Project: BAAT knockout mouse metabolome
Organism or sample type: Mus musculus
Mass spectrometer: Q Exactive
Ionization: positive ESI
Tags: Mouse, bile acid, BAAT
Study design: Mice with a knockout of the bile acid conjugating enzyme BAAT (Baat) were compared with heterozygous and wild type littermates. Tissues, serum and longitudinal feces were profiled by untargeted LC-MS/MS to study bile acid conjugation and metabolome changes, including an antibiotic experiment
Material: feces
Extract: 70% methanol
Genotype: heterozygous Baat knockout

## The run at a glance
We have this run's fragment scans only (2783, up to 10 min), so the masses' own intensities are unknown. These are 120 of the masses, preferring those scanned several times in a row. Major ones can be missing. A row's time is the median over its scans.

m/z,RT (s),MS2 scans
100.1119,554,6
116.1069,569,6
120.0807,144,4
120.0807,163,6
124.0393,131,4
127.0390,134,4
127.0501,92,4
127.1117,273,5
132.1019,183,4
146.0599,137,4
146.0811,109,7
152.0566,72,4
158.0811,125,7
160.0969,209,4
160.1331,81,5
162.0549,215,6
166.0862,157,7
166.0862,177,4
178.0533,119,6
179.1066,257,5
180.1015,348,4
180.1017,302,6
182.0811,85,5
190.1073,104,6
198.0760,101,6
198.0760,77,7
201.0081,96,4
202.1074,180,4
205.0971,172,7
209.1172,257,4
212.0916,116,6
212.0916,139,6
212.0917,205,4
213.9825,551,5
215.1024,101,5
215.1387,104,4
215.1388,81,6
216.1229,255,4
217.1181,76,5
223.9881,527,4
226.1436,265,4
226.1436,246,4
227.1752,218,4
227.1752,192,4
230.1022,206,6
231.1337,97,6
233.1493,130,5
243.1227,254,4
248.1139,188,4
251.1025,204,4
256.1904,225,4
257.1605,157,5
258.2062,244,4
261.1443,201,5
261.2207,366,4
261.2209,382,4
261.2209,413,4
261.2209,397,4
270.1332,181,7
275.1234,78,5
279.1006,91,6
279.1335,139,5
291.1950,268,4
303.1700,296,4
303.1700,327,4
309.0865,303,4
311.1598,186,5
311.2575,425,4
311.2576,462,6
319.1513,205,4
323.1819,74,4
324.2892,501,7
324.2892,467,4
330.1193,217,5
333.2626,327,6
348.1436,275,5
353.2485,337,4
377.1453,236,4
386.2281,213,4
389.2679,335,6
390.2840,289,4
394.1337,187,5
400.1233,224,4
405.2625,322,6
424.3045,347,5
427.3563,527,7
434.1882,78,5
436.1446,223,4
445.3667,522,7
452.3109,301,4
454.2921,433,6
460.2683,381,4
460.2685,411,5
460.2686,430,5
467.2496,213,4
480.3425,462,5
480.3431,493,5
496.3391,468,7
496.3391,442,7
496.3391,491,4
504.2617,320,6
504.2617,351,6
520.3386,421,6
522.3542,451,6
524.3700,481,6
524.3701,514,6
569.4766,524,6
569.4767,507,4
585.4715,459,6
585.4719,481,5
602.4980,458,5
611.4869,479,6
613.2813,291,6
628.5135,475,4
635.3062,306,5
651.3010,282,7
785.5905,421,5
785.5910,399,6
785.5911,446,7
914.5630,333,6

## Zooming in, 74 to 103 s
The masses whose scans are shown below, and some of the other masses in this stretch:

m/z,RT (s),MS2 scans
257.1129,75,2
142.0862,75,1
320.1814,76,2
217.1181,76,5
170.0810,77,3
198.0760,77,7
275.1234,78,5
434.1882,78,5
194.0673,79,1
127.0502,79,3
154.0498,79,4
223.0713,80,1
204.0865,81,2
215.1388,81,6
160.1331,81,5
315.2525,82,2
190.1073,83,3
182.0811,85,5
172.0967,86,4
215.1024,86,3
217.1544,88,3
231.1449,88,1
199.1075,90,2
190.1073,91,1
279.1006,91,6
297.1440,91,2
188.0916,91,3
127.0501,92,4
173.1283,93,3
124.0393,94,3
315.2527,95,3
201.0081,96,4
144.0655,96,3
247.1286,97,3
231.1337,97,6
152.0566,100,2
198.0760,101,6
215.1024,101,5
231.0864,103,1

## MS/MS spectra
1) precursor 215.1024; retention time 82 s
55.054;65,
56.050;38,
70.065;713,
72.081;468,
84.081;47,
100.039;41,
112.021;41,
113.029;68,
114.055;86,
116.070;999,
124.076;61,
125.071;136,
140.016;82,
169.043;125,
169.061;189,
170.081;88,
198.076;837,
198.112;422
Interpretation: Ion C9H15N2O4+, likely [M+H]+ of C9H14N2O4; structure open. Class: Carboxylic acids and derivatives.
Peaks:
  m/z 55.054 C4H7+
  m/z 70.065 C4H8N+
  m/z 72.081 C4H10N+
  m/z 84.081 C5H10N+
  m/z 100.039 C4H6NO2+
  m/z 114.055 C5H8NO2+
  m/z 116.070 C5H10NO2+ (loss of C4H5NO2)
  m/z 124.076 C7H10NO+ (loss of C2H5NO3)
  m/z 125.071 C6H9N2O+ (loss of C3H6O3)
  m/z 169.061 C7H9N2O3+ (loss of C2H6O)
  m/z 170.081 C8H12NO3+ (loss of CH3NO)
  m/z 198.076 C9H12NO4+ (loss of NH3)
Structure candidates for C9H14N2O4 [M+H]+, most likely first:
  NC(=O)CCC(=O)N1CCCC1C(=O)O (in silico) (18%)
  something else (82%)

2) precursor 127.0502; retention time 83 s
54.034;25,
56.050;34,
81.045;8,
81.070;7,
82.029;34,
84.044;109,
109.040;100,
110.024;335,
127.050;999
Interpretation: C5H6N2O2, seen as [M+H]+. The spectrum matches Thymine, Cc1cnc(O)nc1O (MSI level 2). A positional isomer or stereoisomer could give the same spectrum. Belongs to Organoheterocyclic compounds > Diazines.
Peaks:
  m/z 54.034 C3H4N+ (loss of C2H3NO2)
  m/z 56.050 C3H6N+ (loss of C2HNO2)
  m/z 81.045 C4H5N2+ (loss of CH2O2)
  m/z 82.029 C4H4NO+ (loss of CH3NO)
  m/z 84.044 C4H6NO+ (loss of HNCO)
  m/z 109.040 C5H5N2O+ (loss of H2O)
  m/z 110.024 C5H4NO2+ (loss of NH3)
  m/z 127.050 C5H7N2O2+ precursor

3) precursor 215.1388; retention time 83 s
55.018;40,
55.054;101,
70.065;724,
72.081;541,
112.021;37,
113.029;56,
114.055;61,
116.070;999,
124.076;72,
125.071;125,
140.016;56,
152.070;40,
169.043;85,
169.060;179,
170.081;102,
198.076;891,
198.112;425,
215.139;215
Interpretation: Ion C10H19N2O3+, likely [M+H]+ of C10H18N2O3; structure open. Class: Carboxylic acids and derivatives.
Peaks:
  m/z 55.018 C3H3O+
  m/z 55.054 C4H7+
  m/z 70.065 C4H8N+
  m/z 72.081 C4H10N+
  m/z 114.055 C5H8NO2+
  m/z 116.070 C5H10NO2+ (loss of C5H9NO)
  m/z 124.076 C7H10NO+ (loss of C3H9NO2)
  m/z 125.071 C6H9N2O+ (loss of C4H10O2)
  m/z 152.070 C8H10NO2+
  m/z 170.081 C8H12NO3+ (loss of C2H7N)
  m/z 198.112 C10H16NO3+ (loss of NH3)
  m/z 215.139 C10H19N2O3+ precursor
Structure candidates for C10H18N2O3 [M+H]+, most likely first:
  1-(5-aminopentanoyl)pyrrolidine-2-carboxylic acid, NCCCCC(=O)N1CCCC1C(=O)O (in silico) (19%)
  something else (81%)

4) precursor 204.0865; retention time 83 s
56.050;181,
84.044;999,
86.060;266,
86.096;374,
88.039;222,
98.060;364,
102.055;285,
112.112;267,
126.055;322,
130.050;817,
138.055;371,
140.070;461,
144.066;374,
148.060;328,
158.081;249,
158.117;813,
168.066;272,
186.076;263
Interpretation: Ion C8H14NO5+, likely [M+H]+ of C8H13NO5; structure open.
Peaks:
  m/z 56.050 C3H6N+
  m/z 84.044 C4H6NO+
  m/z 86.060 C4H8NO+
  m/z 86.096 C5H12N+
  m/z 88.039 C3H6NO2+
  m/z 98.060 C5H8NO+
  m/z 102.055 C4H8NO2+
  m/z 126.055 C6H8NO2+ (loss of C2H6O3)
  m/z 130.050 C5H8NO3+ (loss of C3H6O2)
  m/z 138.055 C7H8NO2+
  m/z 140.070 C7H10NO2+ (loss of CH2O2 + H2O)
  m/z 144.066 C6H10NO3+ (loss of C2H4O2)
  m/z 148.060 C5H10NO4+ (loss of C3H4O)
  m/z 158.081 C7H12NO3+ (loss of CH2O2)
  m/z 168.066 C8H10NO3+ (loss of 2 H2O)
  m/z 186.076 C8H12NO4+ (loss of H2O)
Structure candidates for C8H13NO5 [M+H]+, most likely first:
  2-(propanoylamino)pentanedioic acid, CCC(=O)NC(CCC(=O)O)C(=O)O (24%)
  something else (76%)

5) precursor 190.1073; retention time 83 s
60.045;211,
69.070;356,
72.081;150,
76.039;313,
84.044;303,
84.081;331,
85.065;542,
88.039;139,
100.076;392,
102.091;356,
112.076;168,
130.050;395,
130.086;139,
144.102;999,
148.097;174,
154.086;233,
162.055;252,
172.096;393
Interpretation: Composition C8H16NO4+; not identified further.
Peaks:
  m/z 60.045 C2H6NO+
  m/z 69.070 C5H9+
  m/z 72.081 C4H10N+
  m/z 76.039 C2H6NO2+
  m/z 84.044 C4H6NO+
  m/z 84.081 C5H10N+
  m/z 85.065 C5H9O+
  m/z 88.039 C3H6NO2+
  m/z 100.076 C5H10NO+ (loss of C3H6O3)
  m/z 102.091 C5H12NO+ (loss of C3H4O3)
  m/z 112.076 C6H10NO+ (loss of C2H6O3)
  m/z 130.050 C5H8NO3+ (loss of C3H8O)
  m/z 130.086 C6H12NO2+ (loss of C2H4O2)
  m/z 144.102 C7H14NO2+ (loss of CH2O2)
  m/z 148.097 C6H14NO3+ (loss of C2H2O)
  m/z 154.086 C8H12NO2+ (loss of 2 H2O)
  m/z 172.096 C8H14NO3+ (loss of H2O)

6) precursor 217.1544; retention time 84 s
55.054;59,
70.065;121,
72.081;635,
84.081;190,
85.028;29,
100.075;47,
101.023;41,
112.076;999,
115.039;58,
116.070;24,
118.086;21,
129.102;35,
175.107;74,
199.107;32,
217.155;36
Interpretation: Ion C10H21N2O3+, likely [M+H]+ of C10H20N2O3; structure open. Class: Carboxylic acids and derivatives.
Peaks:
  m/z 55.054 C4H7+
  m/z 70.065 C4H8N+
  m/z 72.081 C4H10N+
  m/z 84.081 C5H10N+
  m/z 100.075 C5H10NO+
  m/z 101.023 C4H5O3+
  m/z 112.076 C6H10NO+
  m/z 115.039 C5H7O3+
  m/z 175.107 C7H15N2O3+ (loss of C3H6)
  m/z 217.155 C10H21N2O3+ precursor

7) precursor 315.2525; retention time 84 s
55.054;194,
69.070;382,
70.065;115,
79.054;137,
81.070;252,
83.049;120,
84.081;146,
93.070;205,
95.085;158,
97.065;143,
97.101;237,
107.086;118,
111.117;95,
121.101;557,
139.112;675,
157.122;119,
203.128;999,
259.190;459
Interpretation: Neutral formula C18H34O4 ([M+H]+); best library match Dibutyl sebacate, SMILES CCCCOC(=O)CCCCCCCCC(=O)OCCCC. Class: Fatty Acyls.
Peaks:
  m/z 55.054 C4H7+
  m/z 69.070 C5H9+
  m/z 79.054 C6H7+
  m/z 81.070 C6H9+
  m/z 83.049 C5H7O+
  m/z 93.070 C7H9+
  m/z 95.085 C7H11+
  m/z 97.065 C6H9O+
  m/z 97.101 C7H13+
  m/z 107.086 C8H11+
  m/z 111.117 C8H15+
  m/z 121.101 C9H13+
  m/z 139.112 C9H15O+
  m/z 157.122 C9H17O2+
  m/z 203.128 C10H19O4+
  m/z 259.190 C14H27O4+ (loss of C4H8)

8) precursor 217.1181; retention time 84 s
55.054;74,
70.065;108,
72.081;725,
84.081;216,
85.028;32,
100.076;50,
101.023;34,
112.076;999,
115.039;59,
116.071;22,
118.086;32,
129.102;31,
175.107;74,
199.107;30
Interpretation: Level 3: C9H16N2O4 | [M+H]+ | 2,5-Bis(acetylamino)pentanoic acid or isomer | CC(=O)NCCCC(NC(C)=O)C(=O)O.
Peaks:
  m/z 70.065 C4H8N+
  m/z 72.081 C4H10N+
  m/z 84.081 C5H10N+
  m/z 85.028 C4H5O2+
  m/z 112.076 C6H10NO+
  m/z 116.071 C5H10NO2+
  m/z 129.102 C6H13N2O+ (loss of C3H4O3)
  m/z 175.107 C7H15N2O3+ (loss of C2H2O)
  m/z 199.107 C9H15N2O3+ (loss of H2O)

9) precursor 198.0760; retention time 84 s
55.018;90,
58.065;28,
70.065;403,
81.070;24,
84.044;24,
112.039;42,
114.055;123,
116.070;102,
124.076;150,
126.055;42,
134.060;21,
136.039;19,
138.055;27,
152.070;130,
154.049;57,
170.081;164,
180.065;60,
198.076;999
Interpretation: Composition C9H12NO4+; not identified further.
Peaks:
  m/z 55.018 C3H3O+
  m/z 58.065 C3H8N+
  m/z 70.065 C4H8N+
  m/z 81.070 C6H9+
  m/z 84.044 C4H6NO+
  m/z 112.039 C5H6NO2+ (loss of C4H6O2)
  m/z 114.055 C5H8NO2+ (loss of C4H4O2)
  m/z 116.070 C5H10NO2+ (loss of C4H2O2)
  m/z 124.076 C7H10NO+ (loss of C2H2O3)
  m/z 126.055 C6H8NO2+ (loss of C3H4O2)
  m/z 134.060 C8H8NO+ (loss of CH2O2 + H2O)
  m/z 136.039 C7H6NO2+ (loss of C2H6O2)
  m/z 138.055 C7H8NO2+ (loss of C2H4O2)
  m/z 152.070 C8H10NO2+ (loss of CH2O2)
  m/z 154.049 C7H8NO3+ (loss of C2H4O)
  m/z 170.081 C8H12NO3+ (loss of CO)
  m/z 180.065 C9H10NO3+ (loss of H2O)
  m/z 198.076 C9H12NO4+ precursor

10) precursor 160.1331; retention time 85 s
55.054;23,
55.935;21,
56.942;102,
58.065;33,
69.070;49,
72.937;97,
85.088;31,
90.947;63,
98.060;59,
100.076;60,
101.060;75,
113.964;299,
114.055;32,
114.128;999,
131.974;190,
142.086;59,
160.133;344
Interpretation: Composition C8H18NO2+; not identified further.
Peaks:
  m/z 69.070 C5H9+ (loss of C3H9NO2)
  m/z 98.060 C5H8NO+
  m/z 100.076 C5H10NO+ (loss of C3H8O)
  m/z 101.060 C5H9O2+ (loss of C3H9N)
  m/z 114.128 C7H16N+ (loss of CH2O2)
  m/z 160.133 C8H18NO2+ precursor

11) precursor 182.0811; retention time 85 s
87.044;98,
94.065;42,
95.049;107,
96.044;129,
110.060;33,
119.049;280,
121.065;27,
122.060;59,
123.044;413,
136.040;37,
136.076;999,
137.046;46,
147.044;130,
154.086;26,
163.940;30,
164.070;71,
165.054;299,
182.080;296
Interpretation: Tentative: Tyrosine (C9H11NO3, [M+H]+), NC(Cc1ccc(O)cc1)C(=O)O, or a close isomer. Belongs to Carboxylic acids and derivatives.
Peaks:
  m/z 95.049 C6H7O+ (loss of C3H5NO2)
  m/z 119.049 C8H7O+ (loss of CH5NO2)
  m/z 123.044 C7H7O2+ (loss of C2H5NO)
  m/z 136.076 C8H10NO+ (loss of CH2O2)
  m/z 147.044 C9H7O2+ (loss of H2O + NH3)
  m/z 165.054 C9H9O3+ (loss of NH3)
  m/z 182.080 C9H12NO3+ precursor

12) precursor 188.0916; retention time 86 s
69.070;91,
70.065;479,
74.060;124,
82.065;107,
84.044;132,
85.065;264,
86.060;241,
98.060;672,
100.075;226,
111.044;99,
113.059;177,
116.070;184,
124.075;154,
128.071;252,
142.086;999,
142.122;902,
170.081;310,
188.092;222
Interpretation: Composition C8H14NO4+; not identified further.
Peaks:
  m/z 69.070 C5H9+
  m/z 70.065 C4H8N+
  m/z 74.060 C3H8NO+
  m/z 82.065 C5H8N+
  m/z 84.044 C4H6NO+
  m/z 85.065 C5H9O+
  m/z 86.060 C4H8NO+
  m/z 98.060 C5H8NO+ (loss of C3H6O3)
  m/z 100.075 C5H10NO+ (loss of C3H4O3)
  m/z 111.044 C6H7O2+ (loss of C2H7NO2)
  m/z 113.059 C6H9O2+ (loss of C2H5NO2)
  m/z 116.070 C5H10NO2+ (loss of C3H4O2)
  m/z 124.075 C7H10NO+ (loss of CH2O2 + H2O)
  m/z 128.071 C6H10NO2+ (loss of C2H4O2)
  m/z 142.086 C7H12NO2+ (loss of CH2O2)
  m/z 170.081 C8H12NO3+ (loss of H2O)
  m/z 188.092 C8H14NO4+ precursor

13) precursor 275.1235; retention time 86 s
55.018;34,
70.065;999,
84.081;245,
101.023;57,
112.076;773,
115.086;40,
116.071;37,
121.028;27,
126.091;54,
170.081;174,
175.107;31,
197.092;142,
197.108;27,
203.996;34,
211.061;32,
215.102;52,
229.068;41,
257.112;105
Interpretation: Ion C11H19N2O6+, likely [M+H]+ of C11H18N2O6; structure open. Class: Carboxylic acids and derivatives.
Peaks:
  m/z 70.065 C4H8N+
  m/z 84.081 C5H10N+
  m/z 101.023 C4H5O3+
  m/z 112.076 C6H10NO+
  m/z 126.091 C7H12NO+
  m/z 170.081 C8H12NO3+
  m/z 197.092 C9H13N2O3+ (loss of C2H6O3)
  m/z 215.102 C9H15N2O4+ (loss of C2H4O2)
  m/z 257.112 C11H17N2O5+ (loss of H2O)
Structure candidates for C11H18N2O6 [M+H]+, most likely first:
  CC(=O)NCCCC(NC(=O)CCC(=O)O)C(=O)O (in silico) (19%)
  CC(=O)NC(CCCNC(=O)CCC(=O)O)C(=O)O (in silico) (5%)
  something else (76%)

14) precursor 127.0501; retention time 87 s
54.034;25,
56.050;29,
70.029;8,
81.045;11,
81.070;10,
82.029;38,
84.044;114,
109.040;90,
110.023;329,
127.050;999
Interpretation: Neutral formula C5H6N2O2 ([M+H]+); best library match Thymine, SMILES Cc1cnc(O)nc1O. Belongs to Diazines.
Peaks:
  m/z 54.034 C3H4N+ (loss of C2H3NO2)
  m/z 56.050 C3H6N+ (loss of C2HNO2)
  m/z 81.045 C4H5N2+ (loss of CH2O2)
  m/z 82.029 C4H4NO+ (loss of CH3NO)
  m/z 84.044 C4H6NO+ (loss of HNCO)
  m/z 109.040 C5H5N2O+ (loss of H2O)
  m/z 110.023 C5H4NO2+ (loss of NH3)
  m/z 127.050 C5H7N2O2+ precursor

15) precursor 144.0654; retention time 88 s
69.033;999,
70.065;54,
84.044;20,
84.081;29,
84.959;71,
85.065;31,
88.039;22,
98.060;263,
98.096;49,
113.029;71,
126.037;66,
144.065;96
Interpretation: Composition C6H10NO3+; not identified further.
Peaks:
  m/z 69.033 C4H5O+ (loss of C2H5NO2)
  m/z 70.065 C4H8N+ (loss of C2H2O3)
  m/z 98.060 C5H8NO+ (loss of CH2O2)
  m/z 144.065 C6H10NO3+ precursor
Structure candidates for C6H9NO3 [M+H]+, most likely first:
  2-(2-methylprop-2-enoylamino)acetic acid, C=C(C)C(=O)NCC(=O)O (19%)
  2-Butenoylglycine, CC=CC(=O)NCC(=O)O (8%)
  something else (73%)

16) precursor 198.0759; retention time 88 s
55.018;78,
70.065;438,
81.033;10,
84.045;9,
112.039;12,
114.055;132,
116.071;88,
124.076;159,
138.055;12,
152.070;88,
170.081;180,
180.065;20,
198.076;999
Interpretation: Composition C9H12NO4+; not identified further. Class: Carboxylic acids and derivatives.
Peaks:
  m/z 55.018 C3H3O+
  m/z 70.065 C4H8N+
  m/z 114.055 C5H8NO2+ (loss of C4H4O2)
  m/z 116.071 C5H10NO2+ (loss of C4H2O2)
  m/z 124.076 C7H10NO+ (loss of C2H2O3)
  m/z 152.070 C8H10NO2+ (loss of CH2O2)
  m/z 170.081 C8H12NO3+ (loss of CO)
  m/z 180.065 C9H10NO3+ (loss of H2O)
  m/z 198.076 C9H12NO4+ precursor

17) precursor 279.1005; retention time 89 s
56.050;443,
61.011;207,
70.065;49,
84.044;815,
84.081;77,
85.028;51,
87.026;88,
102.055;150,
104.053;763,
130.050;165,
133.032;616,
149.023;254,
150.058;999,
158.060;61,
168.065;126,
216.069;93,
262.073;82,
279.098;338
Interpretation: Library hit: gamma-Glutamylmethionine; C10H18N2O5S; [M+H]+; CSCCC(NC(=O)CCC(N)C(=O)O)C(=O)O.
Peaks:
  m/z 56.050 C3H6N+
  m/z 61.011 C2H5S+
  m/z 84.044 C4H6NO+
  m/z 85.028 C4H5O2+
  m/z 87.026 C4H7S+
  m/z 102.055 C4H8NO2+
  m/z 104.053 C4H10NS+
  m/z 130.050 C5H8NO3+
  m/z 133.032 C5H9O2S+
  m/z 150.058 C5H12NO2S+
  m/z 168.065 C8H10NO3+
  m/z 216.069 C9H14NO3S+ (loss of CH5NO2)
  m/z 262.073 C10H16NO5S+ (loss of NH3)
  m/z 279.098 C10H19N2O5S+ precursor

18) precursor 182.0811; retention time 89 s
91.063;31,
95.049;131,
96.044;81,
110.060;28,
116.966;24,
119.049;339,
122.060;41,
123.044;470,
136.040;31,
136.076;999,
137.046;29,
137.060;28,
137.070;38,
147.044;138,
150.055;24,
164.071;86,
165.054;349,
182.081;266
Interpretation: Neutral formula C9H11NO3 ([M+H]+); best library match Tyrosine, SMILES NC(Cc1ccc(O)cc1)C(=O)O.
Peaks:
  m/z 95.049 C6H7O+ (loss of C3H5NO2)
  m/z 119.049 C8H7O+ (loss of CH5NO2)
  m/z 123.044 C7H7O2+ (loss of C2H5NO)
  m/z 136.076 C8H10NO+ (loss of CH2O2)
  m/z 147.044 C9H7O2+ (loss of H2O + NH3)
  m/z 165.054 C9H9O3+ (loss of NH3)
  m/z 182.081 C9H12NO3+ precursor

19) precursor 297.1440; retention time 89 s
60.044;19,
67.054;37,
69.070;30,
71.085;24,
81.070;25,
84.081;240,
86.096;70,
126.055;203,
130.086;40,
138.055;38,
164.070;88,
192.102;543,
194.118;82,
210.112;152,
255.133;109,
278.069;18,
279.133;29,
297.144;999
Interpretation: Ion C14H21N2O5+, likely [M+H]+ of C14H20N2O5; structure open. Class: Carboxylic acids and derivatives.
Peaks:
  m/z 67.054 C5H7+
  m/z 69.070 C5H9+
  m/z 71.085 C5H11+
  m/z 81.070 C6H9+
  m/z 84.081 C5H10N+
  m/z 86.096 C5H12N+
  m/z 126.055 C6H8NO2+
  m/z 130.086 C6H12NO2+
  m/z 138.055 C7H8NO2+
  m/z 164.070 C9H10NO2+
  m/z 192.102 C11H14NO2+
  m/z 194.118 C11H16NO2+
  m/z 210.112 C11H16NO3+ (loss of C3H5NO2)
  m/z 255.133 C12H19N2O4+ (loss of C2H2O)
  m/z 279.133 C14H19N2O4+ (loss of H2O)
  m/z 297.144 C14H21N2O5+ precursor
Structure candidates for C14H20N2O5 [M+H]+, most likely first:
  CC(=O)NC(CCCCn1cc(O)c(=O)cc1C)C(=O)O (in silico) (7%)
  CC(=O)NC(CCCCn1ccc(=O)c(O)c1C)C(=O)O (in silico) (5%)
  CC(=O)NC(CCCCNCC(=O)c1ccco1)C(=O)O (in silico) (4%)
  something else (84%)

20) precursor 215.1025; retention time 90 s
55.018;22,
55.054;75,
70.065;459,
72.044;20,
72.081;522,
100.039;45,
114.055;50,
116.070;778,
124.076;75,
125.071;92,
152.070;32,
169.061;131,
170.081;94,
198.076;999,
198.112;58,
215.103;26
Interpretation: Ion C9H15N2O4+, likely [M+H]+ of C9H14N2O4; structure open. Class: Carboxylic acids and derivatives.
Peaks:
  m/z 55.054 C4H7+
  m/z 70.065 C4H8N+
  m/z 72.081 C4H10N+
  m/z 100.039 C4H6NO2+
  m/z 114.055 C5H8NO2+
  m/z 116.070 C5H10NO2+ (loss of C4H5NO2)
  m/z 124.076 C7H10NO+ (loss of C2H5NO3)
  m/z 125.071 C6H9N2O+ (loss of C3H6O3)
  m/z 169.061 C7H9N2O3+ (loss of C2H6O)
  m/z 170.081 C8H12NO3+ (loss of CH3NO)
  m/z 198.076 C9H12NO4+ (loss of NH3)
  m/z 215.103 C9H15N2O4+ precursor
Structure candidates for C9H14N2O4 [M+H]+, most likely first:
  NC(=O)CCC(=O)N1CCCC1C(=O)O (in silico) (18%)
  something else (82%)

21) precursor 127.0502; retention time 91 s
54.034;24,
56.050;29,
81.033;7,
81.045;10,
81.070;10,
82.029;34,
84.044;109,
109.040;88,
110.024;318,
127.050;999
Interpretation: [M+H]+, C5H6N2O2, Cc1cnc(O)nc1O, Thymine [level 2] Isomers are not excluded. (Diazines).
Peaks:
  m/z 54.034 C3H4N+ (loss of C2H3NO2)
  m/z 56.050 C3H6N+ (loss of C2HNO2)
  m/z 81.045 C4H5N2+ (loss of CH2O2)
  m/z 82.029 C4H4NO+ (loss of CH3NO)
  m/z 84.044 C4H6NO+ (loss of HNCO)
  m/z 109.040 C5H5N2O+ (loss of H2O)
  m/z 110.024 C5H4NO2+ (loss of NH3)
  m/z 127.050 C5H7N2O2+ precursor

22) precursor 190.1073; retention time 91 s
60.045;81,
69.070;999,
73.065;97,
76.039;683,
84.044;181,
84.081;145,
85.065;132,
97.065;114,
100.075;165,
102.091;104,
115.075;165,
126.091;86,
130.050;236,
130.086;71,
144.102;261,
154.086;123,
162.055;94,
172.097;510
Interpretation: Composition C8H16NO4+; not identified further. Class: Carboxylic acids and derivatives.
Peaks:
  m/z 60.045 C2H6NO+
  m/z 69.070 C5H9+
  m/z 73.065 C4H9O+
  m/z 76.039 C2H6NO2+
  m/z 84.044 C4H6NO+
  m/z 84.081 C5H10N+
  m/z 85.065 C5H9O+
  m/z 97.065 C6H9O+ (loss of C2H7NO3)
  m/z 100.075 C5H10NO+ (loss of C3H6O3)
  m/z 102.091 C5H12NO+ (loss of C3H4O3)
  m/z 115.075 C6H11O2+ (loss of C2H5NO2)
  m/z 126.091 C7H12NO+ (loss of CH2O2 + H2O)
  m/z 130.050 C5H8NO3+ (loss of C3H8O)
  m/z 130.086 C6H12NO2+ (loss of C2H4O2)
  m/z 144.102 C7H14NO2+ (loss of CH2O2)
  m/z 154.086 C8H12NO2+ (loss of 2 H2O)
  m/z 172.097 C8H14NO3+ (loss of H2O)

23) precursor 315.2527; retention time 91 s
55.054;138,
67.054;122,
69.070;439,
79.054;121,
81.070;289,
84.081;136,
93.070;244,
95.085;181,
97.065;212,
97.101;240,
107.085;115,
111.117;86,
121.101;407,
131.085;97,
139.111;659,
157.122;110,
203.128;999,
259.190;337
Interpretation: C18H34O4, seen as [M+H]+. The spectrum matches Dibutyl sebacate, CCCCOC(=O)CCCCCCCCC(=O)OCCCC (MSI level 2). (Lipids and lipid-like molecules / Fatty Acyls).
Peaks:
  m/z 55.054 C4H7+
  m/z 67.054 C5H7+
  m/z 69.070 C5H9+
  m/z 79.054 C6H7+
  m/z 81.070 C6H9+
  m/z 93.070 C7H9+
  m/z 95.085 C7H11+
  m/z 97.065 C6H9O+
  m/z 97.101 C7H13+
  m/z 107.085 C8H11+
  m/z 111.117 C8H15+
  m/z 121.101 C9H13+
  m/z 131.085 C10H11+
  m/z 139.111 C9H15O+
  m/z 157.122 C9H17O2+
  m/z 203.128 C10H19O4+
  m/z 259.190 C14H27O4+ (loss of C4H8)

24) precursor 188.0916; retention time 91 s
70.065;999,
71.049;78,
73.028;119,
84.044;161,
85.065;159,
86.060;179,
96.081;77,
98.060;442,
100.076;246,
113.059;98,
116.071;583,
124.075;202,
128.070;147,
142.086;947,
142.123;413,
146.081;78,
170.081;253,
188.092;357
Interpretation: Composition C8H14NO4+; not identified further. Class: Carboxylic acids and derivatives.
Peaks:
  m/z 70.065 C4H8N+
  m/z 71.049 C4H7O+
  m/z 73.028 C3H5O2+
  m/z 84.044 C4H6NO+
  m/z 85.065 C5H9O+
  m/z 86.060 C4H8NO+
  m/z 96.081 C6H10N+ (loss of C2H4O4)
  m/z 98.060 C5H8NO+ (loss of C3H6O3)
  m/z 100.076 C5H10NO+ (loss of C3H4O3)
  m/z 113.059 C6H9O2+ (loss of C2H5NO2)
  m/z 116.071 C5H10NO2+ (loss of C3H4O2)
  m/z 124.075 C7H10NO+ (loss of CH2O2 + H2O)
  m/z 128.070 C6H10NO2+ (loss of C2H4O2)
  m/z 142.086 C7H12NO2+ (loss of CH2O2)
  m/z 146.081 C6H12NO3+ (loss of C2H2O)
  m/z 170.081 C8H12NO3+ (loss of H2O)
  m/z 188.092 C8H14NO4+ precursor

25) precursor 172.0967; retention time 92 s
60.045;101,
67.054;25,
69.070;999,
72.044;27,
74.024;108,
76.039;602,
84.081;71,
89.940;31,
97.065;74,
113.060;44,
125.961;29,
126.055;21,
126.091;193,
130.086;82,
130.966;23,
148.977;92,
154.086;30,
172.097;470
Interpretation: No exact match. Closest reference: 3,4,5,6-Tetrahydrohippuric acid, O=C(O)C=NC(=O)C1CCCCC1 ([M+H]+ 184.0968), shifted by -12.0000 (-C). So [M+H]+ of C8H13NO3. The formula is firmer than the structure.
Peaks:
  m/z 67.054 C5H7+
  m/z 69.070 C5H9+
  m/z 74.024 C2H4NO2+ (loss of C6H10O)
  m/z 76.039 C2H6NO2+ (loss of C6H8O)
  m/z 84.081 C5H10N+ (loss of C3H4O3)
  m/z 97.065 C6H9O+ (loss of C2H5NO2)
  m/z 126.055 C6H8NO2+ (loss of C2H6O)
  m/z 126.091 C7H12NO+ (loss of CH2O2)
  m/z 130.086 C6H12NO2+ (loss of C2H2O)
  m/z 154.086 C8H12NO2+ (loss of H2O)
  m/z 172.097 C8H14NO3+ precursor

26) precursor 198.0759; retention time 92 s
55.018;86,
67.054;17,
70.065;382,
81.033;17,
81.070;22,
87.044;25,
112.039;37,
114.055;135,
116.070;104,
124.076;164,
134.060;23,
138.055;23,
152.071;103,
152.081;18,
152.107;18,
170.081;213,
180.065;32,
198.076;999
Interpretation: Composition C9H12NO4+; not identified further. Class: Carboxylic acids and derivatives.
Peaks:
  m/z 55.018 C3H3O+
  m/z 67.054 C5H7+
  m/z 70.065 C4H8N+
  m/z 81.033 C5H5O+
  m/z 81.070 C6H9+
  m/z 87.044 C4H7O2+
  m/z 112.039 C5H6NO2+ (loss of C4H6O2)
  m/z 114.055 C5H8NO2+ (loss of C4H4O2)
  m/z 116.070 C5H10NO2+ (loss of C4H2O2)
  m/z 124.076 C7H10NO+ (loss of C2H2O3)
  m/z 134.060 C8H8NO+ (loss of CH2O2 + H2O)
  m/z 138.055 C7H8NO2+ (loss of C2H4O2)
  m/z 152.071 C8H10NO2+ (loss of CH2O2)
  m/z 170.081 C8H12NO3+ (loss of CO)
  m/z 180.065 C9H10NO3+ (loss of H2O)
  m/z 198.076 C9H12NO4+ precursor

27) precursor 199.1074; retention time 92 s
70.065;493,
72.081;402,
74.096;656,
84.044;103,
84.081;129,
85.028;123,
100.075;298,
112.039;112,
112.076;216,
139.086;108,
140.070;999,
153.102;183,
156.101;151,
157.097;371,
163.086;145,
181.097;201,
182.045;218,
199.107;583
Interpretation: Composition C9H15N2O3+; not identified further.
Peaks:
  m/z 70.065 C4H8N+
  m/z 72.081 C4H10N+
  m/z 74.096 C4H12N+
  m/z 84.044 C4H6NO+
  m/z 84.081 C5H10N+
  m/z 85.028 C4H5O2+
  m/z 100.075 C5H10NO+ (loss of C4H5NO2)
  m/z 112.039 C5H6NO2+ (loss of C4H9NO)
  m/z 112.076 C6H10NO+ (loss of C3H5NO2)
  m/z 139.086 C7H11N2O+ (loss of C2H4O2)
  m/z 140.070 C7H10NO2+ (loss of C2H5NO)
  m/z 153.102 C8H13N2O+ (loss of CH2O2)
  m/z 156.101 C8H14NO2+ (loss of HNCO)
  m/z 157.097 C7H13N2O2+ (loss of C2H2O)
  m/z 163.086 C9H11N2O+ (loss of 2 H2O)
  m/z 181.097 C9H13N2O2+ (loss of H2O)
  m/z 199.107 C9H15N2O3+ precursor
Structure candidates for C9H14N2O3 [M+H]+, most likely first:
  CC(=O)NCCCN1C(=O)CCC1=O (in silico) (11%)
  something else (89%)

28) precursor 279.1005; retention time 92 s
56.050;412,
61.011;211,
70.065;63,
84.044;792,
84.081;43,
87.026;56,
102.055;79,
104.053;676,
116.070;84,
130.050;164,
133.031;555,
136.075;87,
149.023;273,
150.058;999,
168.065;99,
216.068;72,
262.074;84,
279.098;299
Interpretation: C10H18N2O5S, seen as [M+H]+. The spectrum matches gamma-Glutamylmethionine, CSCCC(NC(=O)CCC(N)C(=O)O)C(=O)O (MSI level 2). A positional isomer or stereoisomer could give the same spectrum. Class: Organic acids and derivatives > Carboxylic acids and derivatives.
Peaks:
  m/z 56.050 C3H6N+
  m/z 61.011 C2H5S+
  m/z 84.044 C4H6NO+
  m/z 87.026 C4H7S+
  m/z 102.055 C4H8NO2+
  m/z 104.053 C4H10NS+
  m/z 130.050 C5H8NO3+
  m/z 133.031 C5H9O2S+
  m/z 150.058 C5H12NO2S+
  m/z 168.065 C8H10NO3+
  m/z 216.068 C9H14NO3S+ (loss of CH5NO2)
  m/z 262.074 C10H16NO5S+ (loss of NH3)
  m/z 279.098 C10H19N2O5S+ precursor

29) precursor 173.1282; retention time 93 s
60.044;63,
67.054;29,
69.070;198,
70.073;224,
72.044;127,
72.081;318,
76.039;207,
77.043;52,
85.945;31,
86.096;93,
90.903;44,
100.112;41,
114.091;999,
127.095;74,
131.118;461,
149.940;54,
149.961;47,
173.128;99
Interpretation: Formula C8H16N2O2, ion [M+H]+. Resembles N-(4-acetamidobutyl)acetamide (N(CCCCNC(C)=O)C(C)=O) but not peak for peak; possibly an isomer.
Peaks:
  m/z 60.044 C2H6NO+
  m/z 72.044 C3H6NO+
  m/z 72.081 C4H10N+
  m/z 86.096 C5H12N+ (loss of C3H5NO2)
  m/z 114.091 C6H12NO+ (loss of C2H5NO)
  m/z 131.118 C6H15N2O+ (loss of C2H2O)
  m/z 173.128 C8H17N2O2+ precursor

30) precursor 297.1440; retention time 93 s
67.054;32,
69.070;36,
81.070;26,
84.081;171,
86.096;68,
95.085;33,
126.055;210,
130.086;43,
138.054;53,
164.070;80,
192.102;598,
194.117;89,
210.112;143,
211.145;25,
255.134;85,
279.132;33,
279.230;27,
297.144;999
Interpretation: Ion C14H21N2O5+, likely [M+H]+ of C14H20N2O5; structure open. Class: Carboxylic acids and derivatives.
Peaks:
  m/z 67.054 C5H7+
  m/z 69.070 C5H9+
  m/z 81.070 C6H9+
  m/z 84.081 C5H10N+
  m/z 86.096 C5H12N+
  m/z 95.085 C7H11+
  m/z 126.055 C6H8NO2+
  m/z 130.086 C6H12NO2+
  m/z 138.054 C7H8NO2+
  m/z 164.070 C9H10NO2+
  m/z 192.102 C11H14NO2+
  m/z 194.117 C11H16NO2+
  m/z 210.112 C11H16NO3+ (loss of C3H5NO2)
  m/z 211.145 C11H19N2O2+ (loss of C3H2O3)
  m/z 255.134 C12H19N2O4+ (loss of C2H2O)
  m/z 297.144 C14H21N2O5+ precursor
Structure candidates for C14H20N2O5 [M+H]+, most likely first:
  CC(=O)NC(CCCCn1cc(O)c(=O)cc1C)C(=O)O (in silico) (7%)
  CC(=O)NC(CCCCn1ccc(=O)c(O)c1C)C(=O)O (in silico) (5%)
  CC(=O)NC(CCCCNCC(=O)c1ccco1)C(=O)O (in silico) (4%)
  something else (84%)

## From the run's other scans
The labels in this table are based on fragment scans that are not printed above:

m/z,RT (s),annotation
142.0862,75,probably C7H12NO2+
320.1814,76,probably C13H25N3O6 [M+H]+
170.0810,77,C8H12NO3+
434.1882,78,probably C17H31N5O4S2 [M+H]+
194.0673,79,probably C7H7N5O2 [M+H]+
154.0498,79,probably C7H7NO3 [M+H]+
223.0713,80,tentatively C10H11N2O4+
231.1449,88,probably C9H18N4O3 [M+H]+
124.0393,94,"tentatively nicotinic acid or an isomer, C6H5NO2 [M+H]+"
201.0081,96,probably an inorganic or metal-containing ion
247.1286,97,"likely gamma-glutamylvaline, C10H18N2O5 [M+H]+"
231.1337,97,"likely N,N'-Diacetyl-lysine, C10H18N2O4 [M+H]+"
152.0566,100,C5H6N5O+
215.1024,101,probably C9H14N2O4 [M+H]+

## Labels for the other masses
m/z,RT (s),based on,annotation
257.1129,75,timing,probably [M+H-H2O]+ of the molecule that gives 275.1234 (C11H18N2O6)
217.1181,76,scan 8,"tentatively 2,5-Bis(acetylamino)pentanoic acid or an isomer, C9H16N2O4 [M+H]+"
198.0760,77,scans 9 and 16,C9H12NO4+
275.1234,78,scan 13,probably C11H18N2O6 [M+H]+
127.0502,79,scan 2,"putatively Thymine, C5H6N2O2 [M+H]+"
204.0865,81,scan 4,probably C8H13NO5 [M+H]+
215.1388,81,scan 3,probably C10H18N2O3 [M+H]+
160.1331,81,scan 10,C8H18NO2+
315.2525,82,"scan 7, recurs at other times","putatively Dibutyl sebacate, C18H34O4 [M+H]+, usually a lab contaminant (perhaps background, or a peak's tail)"
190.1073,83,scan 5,C8H16NO4+
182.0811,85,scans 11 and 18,"putatively Tyrosine, C9H11NO3 [M+H]+"
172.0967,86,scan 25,probably C8H13NO3 [M+H]+
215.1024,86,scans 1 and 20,probably C9H14N2O4 [M+H]+
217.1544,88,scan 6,probably C10H20N2O3 [M+H]+
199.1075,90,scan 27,C9H15N2O3+
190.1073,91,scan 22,C8H16NO4+
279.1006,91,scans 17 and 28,"putatively gamma-Glutamylmethionine, C10H18N2O5S [M+H]+"
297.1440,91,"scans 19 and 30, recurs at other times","probably C14H20N2O5 [M+H]+ (perhaps background, or a peak's tail)"
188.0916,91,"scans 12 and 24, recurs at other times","C8H14NO4+ (perhaps background, or a peak's tail)"
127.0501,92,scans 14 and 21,"putatively Thymine, C5H6N2O2 [M+H]+"
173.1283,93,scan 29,"tentatively N-(4-acetamidobutyl)acetamide or an isomer, C8H16N2O2 [M+H]+"
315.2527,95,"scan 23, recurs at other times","putatively Dibutyl sebacate, C18H34O4 [M+H]+, usually a lab contaminant (perhaps background, or a peak's tail)"
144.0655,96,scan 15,C6H10NO3+
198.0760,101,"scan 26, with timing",probably [M+H-NH3]+ of the molecule that gives 215.1024 (C9H14N2O4)
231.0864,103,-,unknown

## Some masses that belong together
- At 78 s, 2 masses probably come from one molecule, C11H18N2O6: 275.1234 [M+H]+ and 257.1129 [M+H-H2O]+.
- At 101 s, 2 masses probably come from one molecule, C9H14N2O4: 215.1024 [M+H]+ and 198.0760 [M+H-NH3]+.